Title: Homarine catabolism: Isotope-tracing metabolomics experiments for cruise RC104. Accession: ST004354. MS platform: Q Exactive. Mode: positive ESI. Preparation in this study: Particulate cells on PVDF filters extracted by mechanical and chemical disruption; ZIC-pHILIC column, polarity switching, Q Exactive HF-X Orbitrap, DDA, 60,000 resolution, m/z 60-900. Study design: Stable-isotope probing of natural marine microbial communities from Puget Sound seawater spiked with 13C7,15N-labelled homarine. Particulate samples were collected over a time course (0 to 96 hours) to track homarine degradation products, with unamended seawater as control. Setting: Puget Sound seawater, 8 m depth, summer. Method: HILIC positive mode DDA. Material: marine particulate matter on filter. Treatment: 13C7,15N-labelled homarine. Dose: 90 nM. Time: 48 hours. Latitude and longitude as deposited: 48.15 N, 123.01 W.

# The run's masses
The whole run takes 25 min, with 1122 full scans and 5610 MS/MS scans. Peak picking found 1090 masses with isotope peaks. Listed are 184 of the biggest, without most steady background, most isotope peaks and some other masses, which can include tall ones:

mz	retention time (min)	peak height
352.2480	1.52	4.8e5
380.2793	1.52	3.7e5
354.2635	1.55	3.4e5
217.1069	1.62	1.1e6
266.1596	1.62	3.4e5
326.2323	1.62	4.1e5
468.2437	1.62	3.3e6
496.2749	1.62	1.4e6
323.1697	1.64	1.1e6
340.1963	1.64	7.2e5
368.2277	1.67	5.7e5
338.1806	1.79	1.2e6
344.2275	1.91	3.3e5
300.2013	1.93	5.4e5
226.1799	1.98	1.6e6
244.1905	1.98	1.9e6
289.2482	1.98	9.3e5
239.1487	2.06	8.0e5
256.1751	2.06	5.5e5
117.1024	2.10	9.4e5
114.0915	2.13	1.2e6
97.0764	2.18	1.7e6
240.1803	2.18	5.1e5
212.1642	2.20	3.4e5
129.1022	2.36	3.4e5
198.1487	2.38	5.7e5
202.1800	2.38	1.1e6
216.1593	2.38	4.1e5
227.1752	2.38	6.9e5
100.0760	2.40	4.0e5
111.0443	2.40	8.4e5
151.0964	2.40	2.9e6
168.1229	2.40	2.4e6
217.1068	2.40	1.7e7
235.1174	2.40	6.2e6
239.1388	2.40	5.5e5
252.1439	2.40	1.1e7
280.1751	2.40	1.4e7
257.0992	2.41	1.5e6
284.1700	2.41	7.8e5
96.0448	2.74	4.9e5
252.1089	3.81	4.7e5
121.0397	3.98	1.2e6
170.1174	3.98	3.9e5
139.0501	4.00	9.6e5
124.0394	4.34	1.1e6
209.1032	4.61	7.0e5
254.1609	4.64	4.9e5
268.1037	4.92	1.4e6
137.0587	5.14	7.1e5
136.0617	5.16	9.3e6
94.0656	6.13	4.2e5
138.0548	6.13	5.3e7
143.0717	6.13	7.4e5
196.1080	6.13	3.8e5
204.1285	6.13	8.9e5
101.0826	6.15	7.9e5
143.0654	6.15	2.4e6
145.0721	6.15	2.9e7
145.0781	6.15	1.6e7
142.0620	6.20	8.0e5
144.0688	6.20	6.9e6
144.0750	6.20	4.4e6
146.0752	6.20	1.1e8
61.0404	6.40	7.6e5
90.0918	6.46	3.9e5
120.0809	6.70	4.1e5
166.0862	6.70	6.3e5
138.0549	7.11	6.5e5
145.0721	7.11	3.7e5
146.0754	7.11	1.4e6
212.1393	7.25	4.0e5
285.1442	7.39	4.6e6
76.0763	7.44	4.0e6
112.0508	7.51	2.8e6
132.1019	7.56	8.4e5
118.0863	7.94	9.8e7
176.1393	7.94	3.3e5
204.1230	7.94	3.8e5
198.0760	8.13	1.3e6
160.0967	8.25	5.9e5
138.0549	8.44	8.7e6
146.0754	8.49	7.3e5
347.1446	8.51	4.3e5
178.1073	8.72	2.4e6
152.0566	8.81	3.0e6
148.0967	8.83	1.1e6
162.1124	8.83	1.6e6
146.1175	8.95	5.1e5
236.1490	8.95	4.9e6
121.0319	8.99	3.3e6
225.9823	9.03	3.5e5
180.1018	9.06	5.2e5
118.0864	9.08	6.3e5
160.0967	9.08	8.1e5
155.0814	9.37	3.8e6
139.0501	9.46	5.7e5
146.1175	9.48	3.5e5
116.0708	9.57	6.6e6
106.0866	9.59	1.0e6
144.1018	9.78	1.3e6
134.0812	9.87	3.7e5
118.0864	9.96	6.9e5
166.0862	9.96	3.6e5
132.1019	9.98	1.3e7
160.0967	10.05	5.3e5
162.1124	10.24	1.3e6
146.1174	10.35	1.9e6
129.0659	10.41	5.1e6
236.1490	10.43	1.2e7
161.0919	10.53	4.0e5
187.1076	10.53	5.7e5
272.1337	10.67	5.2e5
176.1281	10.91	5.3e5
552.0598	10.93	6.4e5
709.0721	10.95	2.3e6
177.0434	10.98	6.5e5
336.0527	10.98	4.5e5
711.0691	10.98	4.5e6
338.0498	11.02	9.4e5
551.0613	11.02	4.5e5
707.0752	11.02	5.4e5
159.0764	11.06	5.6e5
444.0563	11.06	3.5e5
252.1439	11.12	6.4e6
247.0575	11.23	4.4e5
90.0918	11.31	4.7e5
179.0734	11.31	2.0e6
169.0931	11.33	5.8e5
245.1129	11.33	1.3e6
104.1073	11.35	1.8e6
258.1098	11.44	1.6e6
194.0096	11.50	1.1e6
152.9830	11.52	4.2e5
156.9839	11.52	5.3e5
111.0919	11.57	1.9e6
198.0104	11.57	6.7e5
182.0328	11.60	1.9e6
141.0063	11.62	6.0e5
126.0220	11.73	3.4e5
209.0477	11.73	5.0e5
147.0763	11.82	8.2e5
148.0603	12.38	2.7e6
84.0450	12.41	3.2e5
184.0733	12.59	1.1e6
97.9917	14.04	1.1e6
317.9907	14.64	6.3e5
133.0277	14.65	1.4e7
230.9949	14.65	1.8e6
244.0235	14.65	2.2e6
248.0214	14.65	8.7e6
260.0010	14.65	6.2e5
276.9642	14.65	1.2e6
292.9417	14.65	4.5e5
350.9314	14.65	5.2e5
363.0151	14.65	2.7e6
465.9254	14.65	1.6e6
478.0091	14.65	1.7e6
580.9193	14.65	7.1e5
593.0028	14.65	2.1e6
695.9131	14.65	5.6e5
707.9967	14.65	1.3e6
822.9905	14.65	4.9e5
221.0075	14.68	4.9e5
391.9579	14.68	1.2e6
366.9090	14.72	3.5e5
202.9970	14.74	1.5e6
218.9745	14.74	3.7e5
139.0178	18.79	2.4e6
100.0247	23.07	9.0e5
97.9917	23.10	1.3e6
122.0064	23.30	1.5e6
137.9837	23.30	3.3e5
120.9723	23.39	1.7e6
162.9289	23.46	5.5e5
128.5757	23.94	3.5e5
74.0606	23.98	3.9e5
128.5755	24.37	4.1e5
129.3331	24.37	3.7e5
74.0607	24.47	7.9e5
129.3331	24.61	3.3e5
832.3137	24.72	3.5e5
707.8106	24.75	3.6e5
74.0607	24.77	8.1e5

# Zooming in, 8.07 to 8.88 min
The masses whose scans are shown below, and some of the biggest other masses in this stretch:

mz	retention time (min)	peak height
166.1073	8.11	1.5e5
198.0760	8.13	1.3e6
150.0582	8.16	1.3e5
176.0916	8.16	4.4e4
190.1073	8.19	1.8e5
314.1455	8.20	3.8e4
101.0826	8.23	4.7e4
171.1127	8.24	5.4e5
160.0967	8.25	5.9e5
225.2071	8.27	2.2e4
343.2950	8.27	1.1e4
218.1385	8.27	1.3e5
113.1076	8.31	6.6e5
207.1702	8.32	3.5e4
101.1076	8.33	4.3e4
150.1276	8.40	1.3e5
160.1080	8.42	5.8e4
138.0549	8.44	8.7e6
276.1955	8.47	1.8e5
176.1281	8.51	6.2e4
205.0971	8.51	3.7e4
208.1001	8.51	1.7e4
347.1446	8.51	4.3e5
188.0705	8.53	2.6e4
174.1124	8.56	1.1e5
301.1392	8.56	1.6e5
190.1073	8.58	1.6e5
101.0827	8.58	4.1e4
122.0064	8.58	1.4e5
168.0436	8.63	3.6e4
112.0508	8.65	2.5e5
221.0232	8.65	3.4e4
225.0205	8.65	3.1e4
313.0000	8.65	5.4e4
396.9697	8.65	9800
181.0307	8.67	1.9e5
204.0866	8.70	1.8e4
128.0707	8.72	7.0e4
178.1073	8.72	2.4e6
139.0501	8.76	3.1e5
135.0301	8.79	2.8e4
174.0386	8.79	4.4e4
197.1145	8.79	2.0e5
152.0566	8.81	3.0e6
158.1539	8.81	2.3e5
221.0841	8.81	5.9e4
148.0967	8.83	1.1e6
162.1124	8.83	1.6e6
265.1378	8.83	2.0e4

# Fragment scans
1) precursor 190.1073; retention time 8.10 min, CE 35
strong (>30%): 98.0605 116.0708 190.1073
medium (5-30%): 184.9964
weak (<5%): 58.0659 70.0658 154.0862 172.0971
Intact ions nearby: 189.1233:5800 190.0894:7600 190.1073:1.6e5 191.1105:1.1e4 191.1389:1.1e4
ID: Ion formula C8H16NO4+; adduct and structure open.
Peak formulas, by exact mass:
- 190.1073 C8H16NO4+ precursor
- 116.0708 C5H10NO2+ (loss of C3H6O2)
- 98.0605 C5H8NO+ (loss of C3H8O3)
- 70.0658 C4H8N+

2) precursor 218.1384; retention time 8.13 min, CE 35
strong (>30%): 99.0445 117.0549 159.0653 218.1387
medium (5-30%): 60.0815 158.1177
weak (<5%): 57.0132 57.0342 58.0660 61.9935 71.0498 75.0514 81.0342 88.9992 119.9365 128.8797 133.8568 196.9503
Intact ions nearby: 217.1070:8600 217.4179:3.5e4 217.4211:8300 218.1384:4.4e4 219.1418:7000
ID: Ion formula C10H20NO4+; adduct and structure open.
Peak formulas, by exact mass:
- 218.1387 C10H20NO4+ precursor
- 159.0653 C7H11O4+ (loss of C3H9N)
- 158.1177 C8H16NO2+ (loss of C2H4O2)
- 117.0549 C5H9O3+
- 99.0445 C5H7O2+
- 81.0342 C5H5O+
- 71.0498 C4H7O+
- 60.0815 C3H10N+
- 57.0342 C3H5O+

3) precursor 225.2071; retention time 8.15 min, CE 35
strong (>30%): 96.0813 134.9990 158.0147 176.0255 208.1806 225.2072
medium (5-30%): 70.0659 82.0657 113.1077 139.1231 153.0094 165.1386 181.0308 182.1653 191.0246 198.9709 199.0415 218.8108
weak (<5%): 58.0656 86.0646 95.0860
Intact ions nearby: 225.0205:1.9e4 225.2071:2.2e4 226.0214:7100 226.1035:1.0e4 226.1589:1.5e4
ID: Ion C12H25N4+, likely [M+H]+ of C12H24N4; structure open.
Peak formulas, by exact mass:
- 225.2072 C12H25N4+ precursor
- 208.1806 C12H22N3+ (loss of NH3)
- 182.1653 C10H20N3+ (loss of C2H5N)
- 165.1386 C10H17N2+ (loss of C2H8N2)
- 139.1231 C8H15N2+ (loss of C4H10N2)
- 113.1077 C6H13N2+
- 96.0813 C6H10N+
- 95.0860 C7H11+
- 82.0657 C5H8N+
- 70.0659 C4H8N+
- 58.0656 C3H8N+
Possible structures for C12H24N4 [M+H]+ (probability):
- CC1CC2NC(C)NC3NC(C)CC(N1)C23 (24%)
- 5,12-dimethyl-1,4,8,11-tetrazacyclotetradeca-4,11-diene, CC1=NCCNCCC(C)=NCCNCC1 (15%)
- CC1CC2NC(C)CC3NC(C)CC(N1)N32 (6%)
- none of these (55%)

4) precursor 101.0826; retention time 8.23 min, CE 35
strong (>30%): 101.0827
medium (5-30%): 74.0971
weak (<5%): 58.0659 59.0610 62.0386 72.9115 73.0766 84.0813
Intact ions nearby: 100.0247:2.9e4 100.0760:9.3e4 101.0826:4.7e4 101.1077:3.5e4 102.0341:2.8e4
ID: Low-mass fragments fit 84.0813 C5H10N+, 73.0766 C3H9N2+. No confident formula. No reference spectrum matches. The spectrum may be mixed.

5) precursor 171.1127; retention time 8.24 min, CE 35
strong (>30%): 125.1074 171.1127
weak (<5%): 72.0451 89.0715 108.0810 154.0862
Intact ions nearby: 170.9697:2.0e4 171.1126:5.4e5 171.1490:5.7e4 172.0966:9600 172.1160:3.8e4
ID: Ion C8H15N2O2+, likely [M+H]+ of C8H14N2O2; structure open.
Peak formulas, by exact mass:
- 171.1127 C8H15N2O2+ precursor
- 154.0862 C8H12NO2+ (loss of NH3)
- 125.1074 C7H13N2+ (loss of CH2O2)
- 89.0715 C3H9N2O+ (loss of C5H6O)
- 72.0451 C3H6NO+ (loss of C5H9NO)

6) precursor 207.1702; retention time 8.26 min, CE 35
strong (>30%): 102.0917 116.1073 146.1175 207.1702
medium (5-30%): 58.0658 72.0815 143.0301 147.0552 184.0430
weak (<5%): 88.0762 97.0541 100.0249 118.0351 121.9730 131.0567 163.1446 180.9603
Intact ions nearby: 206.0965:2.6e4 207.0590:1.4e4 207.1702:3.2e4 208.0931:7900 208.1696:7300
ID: Ion formula C9H23N2O3+; adduct and structure open. Likely class: Organonitrogen compounds.
Peak formulas, by exact mass:
- 207.1702 C9H23N2O3+ precursor
- 146.1175 C7H16NO2+ (loss of C2H7NO)
- 116.1073 C6H14NO+ (loss of C3H9NO2)
- 102.0917 C5H12NO+
- 88.0762 C4H10NO+
- 72.0815 C4H10N+
- 58.0658 C3H8N+

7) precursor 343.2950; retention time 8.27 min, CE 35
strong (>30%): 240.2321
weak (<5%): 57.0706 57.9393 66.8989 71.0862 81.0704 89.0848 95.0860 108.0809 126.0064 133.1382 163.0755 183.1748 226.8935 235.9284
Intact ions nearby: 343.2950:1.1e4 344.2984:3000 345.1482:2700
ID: Ion formula C19H39N2O3+; adduct and structure open.
Peak formulas, by exact mass:
- 240.2321 C15H30NO+
- 163.0755 C10H11O2+

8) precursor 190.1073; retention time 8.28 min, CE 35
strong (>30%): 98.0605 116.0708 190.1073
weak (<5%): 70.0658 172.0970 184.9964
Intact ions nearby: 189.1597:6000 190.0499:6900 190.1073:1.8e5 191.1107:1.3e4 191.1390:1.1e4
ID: Ion formula C8H16NO4+; adduct and structure open. Likely class: Carboxylic acids and derivatives.
Peak formulas, by exact mass:
- 190.1073 C8H16NO4+ precursor
- 116.0708 C5H10NO2+ (loss of C3H6O2)
- 98.0605 C5H8NO+ (loss of C3H8O3)
- 70.0658 C4H8N+

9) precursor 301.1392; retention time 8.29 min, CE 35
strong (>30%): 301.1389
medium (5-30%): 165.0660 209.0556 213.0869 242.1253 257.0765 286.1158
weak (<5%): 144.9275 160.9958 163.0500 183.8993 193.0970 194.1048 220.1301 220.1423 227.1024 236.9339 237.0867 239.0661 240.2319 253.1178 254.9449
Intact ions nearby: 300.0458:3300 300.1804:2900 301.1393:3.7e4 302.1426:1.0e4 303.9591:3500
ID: Ion C13H21N2O6+, likely [M+H]+ of C13H20N2O6; structure open. Likely class: Carboxylic acids and derivatives.
Peak formulas, by exact mass:
- 301.1389 C13H21N2O6+ precursor
- 286.1158 C12H18N2O6+•
- 257.0765 C10H13N2O6+ (loss of C3H8)
- 239.0661 C10H11N2O5+
- 237.0867 C11H13N2O4+
- 227.1024 C10H15N2O4+ (loss of C3H6O2)
- 213.0869 C9H13N2O4+ (loss of C4H8O2)
- 193.0970 C10H13N2O2+
- 165.0660 C8H9N2O2+
- 163.0500 C8H7N2O2+

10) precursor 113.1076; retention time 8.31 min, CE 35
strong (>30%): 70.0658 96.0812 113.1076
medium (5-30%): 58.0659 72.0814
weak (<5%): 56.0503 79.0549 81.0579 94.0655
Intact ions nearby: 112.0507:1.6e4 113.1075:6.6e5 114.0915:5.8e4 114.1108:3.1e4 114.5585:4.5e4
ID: Ion C6H13N2+, likely [M+H]+ of C6H12N2; structure open.
Peak formulas, by exact mass:
- 113.1076 C6H13N2+ precursor
- 96.0812 C6H10N+ (loss of NH3)
- 72.0814 C4H10N+ (loss of C2H3N)
- 70.0658 C4H8N+ (loss of C2H5N)
- 58.0659 C3H8N+ (loss of C3H5N)

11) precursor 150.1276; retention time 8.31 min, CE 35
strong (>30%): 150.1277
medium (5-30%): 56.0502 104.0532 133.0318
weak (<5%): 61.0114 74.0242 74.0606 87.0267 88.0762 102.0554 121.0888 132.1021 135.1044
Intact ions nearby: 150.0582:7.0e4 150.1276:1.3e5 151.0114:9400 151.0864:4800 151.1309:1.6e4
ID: Ion formula probably C10H16N+.

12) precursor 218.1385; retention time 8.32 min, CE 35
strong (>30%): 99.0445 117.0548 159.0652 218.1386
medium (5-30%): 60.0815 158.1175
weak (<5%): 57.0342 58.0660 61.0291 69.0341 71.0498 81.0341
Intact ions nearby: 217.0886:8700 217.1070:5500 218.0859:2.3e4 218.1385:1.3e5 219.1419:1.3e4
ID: Ion formula C10H20NO4+; adduct and structure open.
Peak formulas, by exact mass:
- 218.1386 C10H20NO4+ precursor
- 159.0652 C7H11O4+ (loss of C3H9N)
- 158.1175 C8H16NO2+ (loss of C2H4O2)
- 117.0548 C5H9O3+
- 99.0445 C5H7O2+
- 81.0341 C5H5O+
- 71.0498 C4H7O+
- 60.0815 C3H10N+
- 57.0342 C3H5O+

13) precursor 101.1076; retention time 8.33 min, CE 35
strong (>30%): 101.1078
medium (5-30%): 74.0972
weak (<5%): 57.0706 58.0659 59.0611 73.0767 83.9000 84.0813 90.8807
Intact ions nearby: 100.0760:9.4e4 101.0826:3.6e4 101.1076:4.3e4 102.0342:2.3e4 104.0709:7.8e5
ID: Ion C5H13N2+, likely [M+H]+ of C5H12N2; structure open.
Peak formulas, by exact mass:
- 101.1078 C5H13N2+ precursor
- 84.0813 C5H10N+ (loss of NH3)
- 74.0972 C4H12N+ (loss of HCN)
- 73.0767 C3H9N2+ (loss of C2H4)
- 59.0611 C2H7N2+ (loss of C3H6)
- 58.0659 C3H8N+ (loss of C2H5N)
- 57.0706 C4H9+ (loss of CH4N2)

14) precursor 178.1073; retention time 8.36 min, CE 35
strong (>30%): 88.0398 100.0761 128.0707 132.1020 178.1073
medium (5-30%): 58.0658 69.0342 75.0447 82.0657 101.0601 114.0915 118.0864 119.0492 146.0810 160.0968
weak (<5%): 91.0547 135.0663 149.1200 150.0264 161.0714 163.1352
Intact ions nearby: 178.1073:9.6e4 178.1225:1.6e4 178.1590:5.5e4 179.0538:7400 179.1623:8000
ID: Ion C7H16NO4+, likely [M+H]+ of C7H15NO4; structure open.
Peak formulas, by exact mass:
- 178.1073 C7H16NO4+ precursor
- 160.0968 C7H14NO3+ (loss of H2O)
- 146.0810 C6H12NO3+ (loss of CH4O)
- 132.1020 C6H14NO2+ (loss of CH2O2)
- 128.0707 C6H10NO2+
- 118.0864 C5H12NO2+ (loss of C2H4O2)
- 114.0915 C6H12NO+ (loss of CH2O2 + H2O)
- 101.0601 C5H9O2+ (loss of C2H7NO2)
- 100.0761 C5H10NO+ (loss of C2H6O3)
- 88.0398 C3H6NO2+ (loss of C4H10O2)
- 82.0657 C5H8N+
- 75.0447 C3H7O2+
- 69.0342 C4H5O+
- 58.0658 C3H8N+

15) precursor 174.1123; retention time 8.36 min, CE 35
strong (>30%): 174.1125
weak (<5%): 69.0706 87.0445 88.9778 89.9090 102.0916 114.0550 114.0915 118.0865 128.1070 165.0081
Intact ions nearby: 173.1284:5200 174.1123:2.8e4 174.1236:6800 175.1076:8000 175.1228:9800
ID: Ion formula C8H16NO3+; adduct and structure open.
Peak formulas, by exact mass:
- 174.1125 C8H16NO3+ precursor
- 128.1070 C7H14NO+ (loss of CH2O2)
- 118.0865 C5H12NO2+ (loss of C3H4O)
- 114.0915 C6H12NO+ (loss of C2H4O2)
- 114.0550 C5H8NO2+ (loss of C3H8O)
- 102.0916 C5H12NO+ (loss of C3H4O2)
- 87.0445 C4H7O2+ (loss of C4H9NO)
- 69.0706 C5H9+

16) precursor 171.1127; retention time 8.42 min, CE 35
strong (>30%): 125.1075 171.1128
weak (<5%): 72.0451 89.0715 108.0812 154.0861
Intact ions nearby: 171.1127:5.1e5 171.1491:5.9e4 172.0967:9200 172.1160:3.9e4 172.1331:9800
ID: Ion C8H15N2O2+, likely [M+H]+ of C8H14N2O2; structure open.
Peak formulas, by exact mass:
- 171.1128 C8H15N2O2+ precursor
- 125.1075 C7H13N2+ (loss of CH2O2)
- 89.0715 C3H9N2O+ (loss of C5H6O)
- 72.0451 C3H6NO+ (loss of C5H9NO)

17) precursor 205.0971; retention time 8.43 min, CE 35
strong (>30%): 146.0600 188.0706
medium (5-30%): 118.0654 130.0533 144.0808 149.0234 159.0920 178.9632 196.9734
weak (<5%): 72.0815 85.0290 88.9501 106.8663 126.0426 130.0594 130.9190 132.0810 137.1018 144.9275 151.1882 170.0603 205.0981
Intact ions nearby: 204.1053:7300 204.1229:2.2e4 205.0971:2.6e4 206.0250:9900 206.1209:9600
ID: C11H12N2O2, [M+H]+: Tryptophan or an isomer (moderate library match). NC(Cc1c[nH]c2ccccc12)C(=O)O The isomer O=C(O)CNCc1c[nH]c2ccccc12 fits about as well.
Peak formulas, by exact mass:
- 205.0981 C11H13N2O2+ precursor
- 188.0706 C11H10NO2+ (loss of NH3)
- 170.0603 C11H8NO+ (loss of H2O + NH3)
- 159.0920 C10H11N2+ (loss of CH2O2)
- 146.0600 C9H8NO+ (loss of C2H5NO)
- 144.0808 C10H10N+ (loss of CH3NO2)
- 132.0810 C9H10N+ (loss of C2H3NO2)
- 118.0654 C8H8N+ (loss of C3H5NO2)

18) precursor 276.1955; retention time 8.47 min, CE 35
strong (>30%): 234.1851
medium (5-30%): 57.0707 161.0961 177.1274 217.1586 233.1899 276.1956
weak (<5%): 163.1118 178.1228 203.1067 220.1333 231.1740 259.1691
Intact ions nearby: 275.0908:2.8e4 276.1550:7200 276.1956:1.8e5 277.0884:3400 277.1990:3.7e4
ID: Ion formula C17H26NO2+; adduct and structure open.
Peak formulas, by exact mass:
- 276.1956 C17H26NO2+ precursor
- 259.1691 C17H23O2+ (loss of NH3)
- 234.1851 C15H24NO+ (loss of C2H2O)
- 233.1899 C16H25O+ (loss of HNCO)
- 220.1333 C13H18NO2+ (loss of C4H8)
- 217.1586 C15H21O+ (loss of C2H5NO)
- 177.1274 C12H17O+ (loss of C5H9NO)
- 161.0961 C11H13O+
- 57.0707 C4H9+
Possible structures for C17H25NO2 [M+H]+ (probability):
- CC(C)(C)c1cc(C2CC(=O)N2)cc(C(C)(C)C)c1O (in silico) (10%)
- 3-(3,5-ditert-butyl-2-hydroxyphenyl)prop-2-enamide, CC(C)(C)c1cc(C=CC(N)=O)c(O)c(C(C)(C)C)c1 (3%)
- none of these (87%)

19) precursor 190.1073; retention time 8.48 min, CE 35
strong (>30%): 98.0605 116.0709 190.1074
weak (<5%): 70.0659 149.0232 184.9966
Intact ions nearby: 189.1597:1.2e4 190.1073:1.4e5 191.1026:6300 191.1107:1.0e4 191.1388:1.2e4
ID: Ion formula C8H16NO4+; adduct and structure open.
Peak formulas, by exact mass:
- 190.1074 C8H16NO4+ precursor
- 116.0709 C5H10NO2+ (loss of C3H6O2)
- 98.0605 C5H8NO+ (loss of C3H8O3)
- 70.0659 C4H8N+

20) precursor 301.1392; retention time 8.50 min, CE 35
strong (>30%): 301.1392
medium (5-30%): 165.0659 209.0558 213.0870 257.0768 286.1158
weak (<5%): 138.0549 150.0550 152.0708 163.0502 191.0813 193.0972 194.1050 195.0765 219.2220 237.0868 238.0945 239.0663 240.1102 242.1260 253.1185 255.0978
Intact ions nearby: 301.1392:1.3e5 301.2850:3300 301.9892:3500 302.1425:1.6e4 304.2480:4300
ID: Ion C13H21N2O6+, likely [M+H]+ of C13H20N2O6; structure open.
Peak formulas, by exact mass:
- 301.1392 C13H21N2O6+ precursor
- 286.1158 C12H18N2O6+•
- 257.0768 C10H13N2O6+ (loss of C3H8)
- 255.0978 C11H15N2O5+ (loss of C2H6O)
- 253.1185 C12H17N2O4+ (loss of CH4O2)
- 242.1260 C11H18N2O4+•
- 239.0663 C10H11N2O5+
- 237.0868 C11H13N2O4+
- 213.0870 C9H13N2O4+ (loss of C4H8O2)
- 195.0765 C9H11N2O3+
- 193.0972 C10H13N2O2+
- 191.0813 C10H11N2O2+
- 165.0659 C8H9N2O2+
- 163.0502 C8H7N2O2+
- 138.0549 C7H8NO2+

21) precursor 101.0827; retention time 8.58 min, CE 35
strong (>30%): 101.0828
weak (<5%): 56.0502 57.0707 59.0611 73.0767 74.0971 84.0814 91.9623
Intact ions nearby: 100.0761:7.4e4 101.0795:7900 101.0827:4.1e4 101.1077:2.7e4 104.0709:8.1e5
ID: Low-mass fragments fit 84.0814 C5H10N+, 73.0767 C3H9N2+. No confident formula. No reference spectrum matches. The spectrum may be mixed.

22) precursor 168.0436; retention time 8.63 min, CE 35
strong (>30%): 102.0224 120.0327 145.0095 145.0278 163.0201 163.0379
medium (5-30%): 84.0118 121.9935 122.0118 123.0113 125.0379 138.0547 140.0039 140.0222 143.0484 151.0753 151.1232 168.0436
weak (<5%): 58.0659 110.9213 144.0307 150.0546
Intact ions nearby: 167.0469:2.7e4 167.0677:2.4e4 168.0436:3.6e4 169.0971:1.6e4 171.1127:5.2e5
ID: Losses from the precursor: HNCO to 125.0379. No confident formula. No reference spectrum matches.

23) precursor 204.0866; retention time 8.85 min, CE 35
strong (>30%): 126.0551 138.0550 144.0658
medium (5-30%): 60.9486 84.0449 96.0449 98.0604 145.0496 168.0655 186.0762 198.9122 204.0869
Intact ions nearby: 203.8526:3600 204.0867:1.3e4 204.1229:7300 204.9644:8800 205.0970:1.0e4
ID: [M+H-H2O]+, C8H15NO6, C1(N=C(C)O)C(O)OC(CO)C(O)C1O, N-acetylglucosamine [level 2] Could also be N-Acetyl-D-Mannosamine (CC(=O)NC(C=O)C(O)C(O)C(O)CO).
Peak formulas, by exact mass:
- 204.0869 C8H14NO5+ precursor
- 186.0762 C8H12NO4+ (loss of H2O)
- 168.0655 C8H10NO3+ (loss of 2 H2O)
- 144.0658 C6H10NO3+ (loss of C2H4O2)
- 138.0550 C7H8NO2+
- 126.0551 C6H8NO2+ (loss of C2H6O3)
- 98.0604 C5H8NO+
- 96.0449 C5H6NO+
- 84.0449 C4H6NO+

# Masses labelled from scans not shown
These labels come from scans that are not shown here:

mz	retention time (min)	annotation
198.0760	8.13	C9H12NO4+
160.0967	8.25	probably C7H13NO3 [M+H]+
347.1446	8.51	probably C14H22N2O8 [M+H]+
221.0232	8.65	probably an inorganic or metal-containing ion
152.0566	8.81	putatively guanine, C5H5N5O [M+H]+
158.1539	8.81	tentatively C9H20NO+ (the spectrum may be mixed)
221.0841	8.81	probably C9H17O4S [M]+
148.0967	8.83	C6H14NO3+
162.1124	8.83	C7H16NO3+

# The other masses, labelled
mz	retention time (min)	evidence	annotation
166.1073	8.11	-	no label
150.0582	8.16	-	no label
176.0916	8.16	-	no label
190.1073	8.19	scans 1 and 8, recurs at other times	C8H16NO4+ (perhaps background, or a peak's tail)
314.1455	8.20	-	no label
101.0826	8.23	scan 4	no label
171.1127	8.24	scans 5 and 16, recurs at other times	probably C8H14N2O2 [M+H]+ (perhaps background, or a peak's tail)
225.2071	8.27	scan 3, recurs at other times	probably C12H24N4 [M+H]+ (perhaps background, or a peak's tail)
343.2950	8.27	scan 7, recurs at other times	C19H39N2O3+ (perhaps background, or a peak's tail)
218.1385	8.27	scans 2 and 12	C10H20NO4+
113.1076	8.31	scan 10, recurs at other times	probably C6H12N2 [M+H]+ (perhaps background, or a peak's tail)
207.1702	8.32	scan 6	C9H23N2O3+
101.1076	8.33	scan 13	probably C5H12N2 [M+H]+
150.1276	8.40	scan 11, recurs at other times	tentatively C10H16N+ (perhaps background, or a peak's tail)
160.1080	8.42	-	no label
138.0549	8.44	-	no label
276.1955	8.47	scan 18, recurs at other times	C17H26NO2+ (perhaps background, or a peak's tail)
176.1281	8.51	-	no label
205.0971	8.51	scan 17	tentatively Tryptophan or an isomer, C11H12N2O2 [M+H]+
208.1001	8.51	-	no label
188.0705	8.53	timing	probably [M+H-NH3]+ of the molecule that gives 205.0971 (tentatively Tryptophan or an isomer)
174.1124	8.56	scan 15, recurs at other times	C8H16NO3+ (perhaps background, or a peak's tail)
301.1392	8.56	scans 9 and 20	probably C13H20N2O6 [M+H]+
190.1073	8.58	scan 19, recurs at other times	C8H16NO4+ (perhaps background, or a peak's tail)
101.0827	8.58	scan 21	no label
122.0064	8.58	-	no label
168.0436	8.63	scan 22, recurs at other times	no label (perhaps background, or a peak's tail)
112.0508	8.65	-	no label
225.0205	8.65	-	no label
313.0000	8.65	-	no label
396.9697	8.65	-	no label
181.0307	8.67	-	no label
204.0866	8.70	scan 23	putatively N-acetylglucosamine or an isomer, C8H15NO6 [M+H-H2O]+
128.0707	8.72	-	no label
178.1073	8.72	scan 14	probably C7H15NO4 [M+H]+
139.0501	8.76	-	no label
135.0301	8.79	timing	probably [M+H-NH3]+ of the molecule that gives 152.0566 (putatively guanine)
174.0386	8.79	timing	probably [M+Na]+ of the molecule that gives 152.0566 (putatively guanine)
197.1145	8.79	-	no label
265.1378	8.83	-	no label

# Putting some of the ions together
- At 8.51 min, 2 masses probably come from one molecule, tentatively Tryptophan or an isomer (C11H12N2O2): 205.0971 [M+H]+ and 188.0705 [M+H-NH3]+.
- At 8.81 min, 3 masses probably come from one molecule, putatively guanine (C5H5N5O): 152.0566 [M+H]+, 174.0386 [M+Na]+ and 135.0301 [M+H-NH3]+.